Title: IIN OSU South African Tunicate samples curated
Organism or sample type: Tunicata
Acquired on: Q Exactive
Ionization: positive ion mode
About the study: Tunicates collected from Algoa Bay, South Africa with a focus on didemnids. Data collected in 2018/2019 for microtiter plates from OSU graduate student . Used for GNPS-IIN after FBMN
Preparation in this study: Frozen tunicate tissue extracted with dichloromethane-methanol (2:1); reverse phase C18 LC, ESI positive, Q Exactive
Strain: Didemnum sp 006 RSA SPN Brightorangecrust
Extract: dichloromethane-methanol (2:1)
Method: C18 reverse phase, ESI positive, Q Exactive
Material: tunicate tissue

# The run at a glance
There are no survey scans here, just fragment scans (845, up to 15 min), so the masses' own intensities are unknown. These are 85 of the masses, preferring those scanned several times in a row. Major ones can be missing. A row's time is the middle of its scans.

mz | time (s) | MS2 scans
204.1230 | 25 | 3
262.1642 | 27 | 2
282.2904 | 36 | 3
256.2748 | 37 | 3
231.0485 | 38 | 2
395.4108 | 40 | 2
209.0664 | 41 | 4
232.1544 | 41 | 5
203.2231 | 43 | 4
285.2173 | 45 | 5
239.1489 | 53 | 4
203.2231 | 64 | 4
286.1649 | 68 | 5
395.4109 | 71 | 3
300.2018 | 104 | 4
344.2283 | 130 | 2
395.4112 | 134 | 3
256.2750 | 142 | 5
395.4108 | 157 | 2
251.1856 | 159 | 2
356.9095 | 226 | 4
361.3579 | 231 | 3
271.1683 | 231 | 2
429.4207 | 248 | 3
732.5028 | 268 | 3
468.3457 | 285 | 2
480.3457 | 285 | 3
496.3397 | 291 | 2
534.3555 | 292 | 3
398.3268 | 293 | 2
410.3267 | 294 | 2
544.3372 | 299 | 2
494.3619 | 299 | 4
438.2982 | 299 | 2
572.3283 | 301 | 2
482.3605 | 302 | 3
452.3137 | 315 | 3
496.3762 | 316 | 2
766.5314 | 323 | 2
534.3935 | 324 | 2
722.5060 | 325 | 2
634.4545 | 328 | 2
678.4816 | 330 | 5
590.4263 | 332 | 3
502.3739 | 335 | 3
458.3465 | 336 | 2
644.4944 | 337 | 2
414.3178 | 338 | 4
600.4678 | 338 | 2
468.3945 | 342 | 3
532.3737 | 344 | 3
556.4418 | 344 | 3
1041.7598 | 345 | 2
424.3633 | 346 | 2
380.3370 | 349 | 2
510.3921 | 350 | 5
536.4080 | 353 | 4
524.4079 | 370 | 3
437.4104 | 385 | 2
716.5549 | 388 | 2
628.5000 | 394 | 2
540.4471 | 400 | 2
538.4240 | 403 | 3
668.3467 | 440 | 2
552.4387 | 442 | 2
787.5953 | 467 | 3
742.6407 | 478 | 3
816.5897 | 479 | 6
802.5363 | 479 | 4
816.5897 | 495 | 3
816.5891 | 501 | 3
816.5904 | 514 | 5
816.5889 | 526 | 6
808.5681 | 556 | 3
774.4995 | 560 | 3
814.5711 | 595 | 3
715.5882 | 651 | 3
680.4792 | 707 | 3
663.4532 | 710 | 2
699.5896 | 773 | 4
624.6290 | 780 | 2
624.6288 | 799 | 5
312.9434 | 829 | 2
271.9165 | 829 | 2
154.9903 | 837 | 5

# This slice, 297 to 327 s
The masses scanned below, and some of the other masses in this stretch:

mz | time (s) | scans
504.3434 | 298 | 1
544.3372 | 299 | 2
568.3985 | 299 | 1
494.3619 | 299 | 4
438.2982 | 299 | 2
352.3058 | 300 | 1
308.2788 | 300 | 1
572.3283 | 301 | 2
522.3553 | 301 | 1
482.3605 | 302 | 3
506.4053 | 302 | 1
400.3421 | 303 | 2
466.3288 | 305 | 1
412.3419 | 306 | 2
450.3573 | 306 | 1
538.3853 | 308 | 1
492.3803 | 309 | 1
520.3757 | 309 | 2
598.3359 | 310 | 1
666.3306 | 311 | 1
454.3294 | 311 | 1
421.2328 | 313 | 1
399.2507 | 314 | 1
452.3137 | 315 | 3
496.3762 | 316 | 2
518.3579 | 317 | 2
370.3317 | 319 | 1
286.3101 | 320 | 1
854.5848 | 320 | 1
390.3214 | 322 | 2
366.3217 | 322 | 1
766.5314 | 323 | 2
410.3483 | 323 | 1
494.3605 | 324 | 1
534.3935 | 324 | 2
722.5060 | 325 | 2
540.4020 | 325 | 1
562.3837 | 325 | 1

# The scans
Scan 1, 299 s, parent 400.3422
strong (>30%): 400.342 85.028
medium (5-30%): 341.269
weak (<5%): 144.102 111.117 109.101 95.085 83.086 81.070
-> Fragments are those of a acylcarnitine. Mass fits CAR 16:0, C23H45NO4, as [M+H]+.

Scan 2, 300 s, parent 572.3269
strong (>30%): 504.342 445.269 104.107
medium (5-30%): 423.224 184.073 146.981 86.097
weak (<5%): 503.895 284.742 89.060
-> Low-mass fragments fit 104.107 C5H14NO+, 86.097 C5H12N+. Commonly read as 104.107 (choline), though other structures fit.

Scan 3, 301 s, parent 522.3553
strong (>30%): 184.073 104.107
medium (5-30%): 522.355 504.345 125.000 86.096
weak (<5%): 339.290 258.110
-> lysophosphatidylcholine; LPC 18:1; C26H52NO7P; [M+H]+.

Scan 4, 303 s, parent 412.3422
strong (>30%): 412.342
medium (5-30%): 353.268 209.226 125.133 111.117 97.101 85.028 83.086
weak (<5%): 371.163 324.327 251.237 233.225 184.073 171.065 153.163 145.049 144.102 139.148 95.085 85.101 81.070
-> CAR 17:1, C24H45NO4, [M+H]+; acylcarnitine by its class-specific fragments.

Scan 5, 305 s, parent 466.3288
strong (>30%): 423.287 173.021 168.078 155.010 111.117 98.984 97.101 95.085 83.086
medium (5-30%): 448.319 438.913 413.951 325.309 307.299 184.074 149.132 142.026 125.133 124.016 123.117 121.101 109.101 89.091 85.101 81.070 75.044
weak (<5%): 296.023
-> The ion is C23H49NO6P+. Likely class: Glycerophospholipids.

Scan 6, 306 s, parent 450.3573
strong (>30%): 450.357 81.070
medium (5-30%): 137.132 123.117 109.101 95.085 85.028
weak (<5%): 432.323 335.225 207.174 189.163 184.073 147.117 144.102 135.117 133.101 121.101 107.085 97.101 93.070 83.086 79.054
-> The ion is C27H48NO4+. Likely class: Prenol lipids.

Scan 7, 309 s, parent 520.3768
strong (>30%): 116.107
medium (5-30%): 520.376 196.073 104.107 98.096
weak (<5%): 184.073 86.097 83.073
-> The ion is C27H55NO6P+. Another ion of the same compound would help confirm this.

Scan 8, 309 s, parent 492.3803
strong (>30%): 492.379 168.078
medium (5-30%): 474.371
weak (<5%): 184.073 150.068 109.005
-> The ion is C26H55NO5P+.

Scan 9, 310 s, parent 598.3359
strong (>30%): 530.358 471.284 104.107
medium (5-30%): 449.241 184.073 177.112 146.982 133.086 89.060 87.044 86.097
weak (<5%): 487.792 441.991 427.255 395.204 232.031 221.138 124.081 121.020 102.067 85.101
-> Low-mass fragments fit 133.086 C6H13O3+, 104.107 C5H14NO+, 89.060 C4H9O2+, 87.044 C4H7O2+, 86.097 C5H12N+. Commonly read as 104.107 (choline), 89.060 (polyethylene glycol unit), though other structures fit.

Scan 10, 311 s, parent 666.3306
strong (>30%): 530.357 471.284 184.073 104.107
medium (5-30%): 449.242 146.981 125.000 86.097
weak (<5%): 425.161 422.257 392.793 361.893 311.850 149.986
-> Low-mass fragments fit 104.107 C5H14NO+, 86.097 C5H12N+. Commonly read as 104.107 (choline), though other structures fit.

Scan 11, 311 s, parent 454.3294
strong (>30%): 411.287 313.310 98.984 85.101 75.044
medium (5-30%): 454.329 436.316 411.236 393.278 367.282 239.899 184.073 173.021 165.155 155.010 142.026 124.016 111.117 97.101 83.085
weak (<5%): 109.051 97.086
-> The ion is C22H49NO6P+. Likely class: Glycerophospholipids.

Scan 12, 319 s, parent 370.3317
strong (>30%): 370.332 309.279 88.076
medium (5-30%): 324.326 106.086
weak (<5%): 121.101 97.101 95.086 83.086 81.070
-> Precursor loses CH2O2 to 324.326. Probably FA 18:1 amide of diethanolamine, C22H43NO3, as [M+H]+.

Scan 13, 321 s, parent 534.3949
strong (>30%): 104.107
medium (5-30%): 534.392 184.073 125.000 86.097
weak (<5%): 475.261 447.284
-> The ion is C28H57NO6P+. Likely class: Glycerophospholipids.

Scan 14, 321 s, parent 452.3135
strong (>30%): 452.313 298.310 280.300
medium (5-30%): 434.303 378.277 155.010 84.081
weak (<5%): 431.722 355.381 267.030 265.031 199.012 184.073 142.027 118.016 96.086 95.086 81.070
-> Precursor loses H2O to 434.303. A weak lead: LPE O-17:1, C22H46NO6P, [M+H]+.

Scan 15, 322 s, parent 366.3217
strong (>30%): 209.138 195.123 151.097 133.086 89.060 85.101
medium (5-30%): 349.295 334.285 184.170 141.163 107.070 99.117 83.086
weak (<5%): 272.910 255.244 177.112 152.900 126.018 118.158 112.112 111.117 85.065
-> Precursor loses NH3 to 349.295. Likely formula C19H40O5 ([M+NH4]+, ion C19H44NO5+). Likely class: Organooxygen compounds. This scan alone may not settle the call.

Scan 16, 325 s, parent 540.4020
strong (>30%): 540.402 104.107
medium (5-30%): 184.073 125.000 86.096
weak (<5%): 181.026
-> The ion is C27H59NO7P+. Likely class: Glycerophospholipids.

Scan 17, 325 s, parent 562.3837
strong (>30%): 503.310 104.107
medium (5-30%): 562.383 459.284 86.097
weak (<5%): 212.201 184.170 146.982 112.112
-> Likely formula C27H58NO7P ([M+Na]+, ion C27H58NNaO7P+). Likely class: Glycerophospholipids.

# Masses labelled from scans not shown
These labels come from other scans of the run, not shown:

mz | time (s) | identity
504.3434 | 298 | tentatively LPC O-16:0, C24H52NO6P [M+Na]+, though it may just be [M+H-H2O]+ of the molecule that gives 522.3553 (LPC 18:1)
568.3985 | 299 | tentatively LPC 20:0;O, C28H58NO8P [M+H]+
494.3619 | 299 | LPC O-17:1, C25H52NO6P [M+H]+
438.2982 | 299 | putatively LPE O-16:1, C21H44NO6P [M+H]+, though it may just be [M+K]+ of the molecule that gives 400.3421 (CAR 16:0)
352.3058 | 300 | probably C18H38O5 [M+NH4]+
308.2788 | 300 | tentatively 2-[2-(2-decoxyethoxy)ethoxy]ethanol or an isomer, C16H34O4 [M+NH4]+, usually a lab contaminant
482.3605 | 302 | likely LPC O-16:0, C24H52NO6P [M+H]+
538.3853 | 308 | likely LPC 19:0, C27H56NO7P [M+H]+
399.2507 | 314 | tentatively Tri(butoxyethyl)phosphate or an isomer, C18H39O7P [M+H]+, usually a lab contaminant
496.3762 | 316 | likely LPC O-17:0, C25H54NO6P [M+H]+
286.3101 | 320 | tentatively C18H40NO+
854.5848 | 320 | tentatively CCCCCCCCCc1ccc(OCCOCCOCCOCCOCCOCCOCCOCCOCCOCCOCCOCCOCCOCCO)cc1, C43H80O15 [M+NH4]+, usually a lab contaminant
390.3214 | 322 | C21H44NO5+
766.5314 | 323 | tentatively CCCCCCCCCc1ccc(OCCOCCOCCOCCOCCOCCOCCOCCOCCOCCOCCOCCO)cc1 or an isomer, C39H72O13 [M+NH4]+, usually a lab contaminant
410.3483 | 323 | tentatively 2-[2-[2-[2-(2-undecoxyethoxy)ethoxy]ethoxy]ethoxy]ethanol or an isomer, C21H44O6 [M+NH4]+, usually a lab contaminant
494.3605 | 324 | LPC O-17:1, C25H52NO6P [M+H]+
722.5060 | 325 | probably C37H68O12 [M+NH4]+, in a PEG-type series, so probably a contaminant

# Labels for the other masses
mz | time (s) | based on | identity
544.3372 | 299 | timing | probably [M+Na]+ of the molecule that gives 522.3553 (LPC 18:1)
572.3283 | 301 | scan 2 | not assigned
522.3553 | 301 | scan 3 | LPC 18:1, C26H52NO7P [M+H]+
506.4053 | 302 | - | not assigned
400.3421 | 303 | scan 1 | CAR 16:0, C23H45NO4 [M+H]+
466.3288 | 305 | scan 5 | C23H49NO6P+
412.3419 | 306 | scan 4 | CAR 17:1, C24H45NO4 [M+H]+
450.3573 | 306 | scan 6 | C27H48NO4+
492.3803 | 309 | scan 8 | C26H55NO5P+
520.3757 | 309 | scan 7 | probably C27H55NO6P+
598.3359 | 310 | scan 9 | not assigned
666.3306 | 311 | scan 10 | not assigned
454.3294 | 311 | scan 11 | C22H49NO6P+
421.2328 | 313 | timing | probably [M+Na]+ of the molecule that gives 399.2507 (tentatively Tri(butoxyethyl)phosphate or an isomer), usually a lab contaminant
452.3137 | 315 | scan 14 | tentatively LPE O-17:1, C22H46NO6P [M+H]+
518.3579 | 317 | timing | probably [M+Na]+ of the molecule that gives 496.3762 (likely LPC O-17:0)
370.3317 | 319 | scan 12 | likely FA 18:1 amide of diethanolamine, C22H43NO3 [M+H]+, usually a lab contaminant
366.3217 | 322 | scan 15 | probably C19H40O5 [M+NH4]+
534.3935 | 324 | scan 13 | C28H57NO6P+
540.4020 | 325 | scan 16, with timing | probably [M+H]+ of the molecule that gives 562.3837 (C27H58NO7P)
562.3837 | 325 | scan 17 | probably C27H58NO7P [M+Na]+

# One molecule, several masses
- At 301 s, 2 masses probably come from one molecule, LPC 18:1 (C26H52NO7P): 522.3553 [M+H]+ and 544.3372 [M+Na]+.
- At 314 s, 2 masses probably come from one molecule, tentatively Tri(butoxyethyl)phosphate or an isomer (C18H39O7P), usually a lab contaminant: 399.2507 [M+H]+ and 421.2328 [M+Na]+.
- At 316 s, 2 masses probably come from one molecule, likely LPC O-17:0 (C25H54NO6P): 496.3762 [M+H]+ and 518.3579 [M+Na]+.
- At 325 s, 2 masses probably come from one molecule, C27H58NO7P: 562.3837 [M+Na]+ and 540.4020 [M+H]+.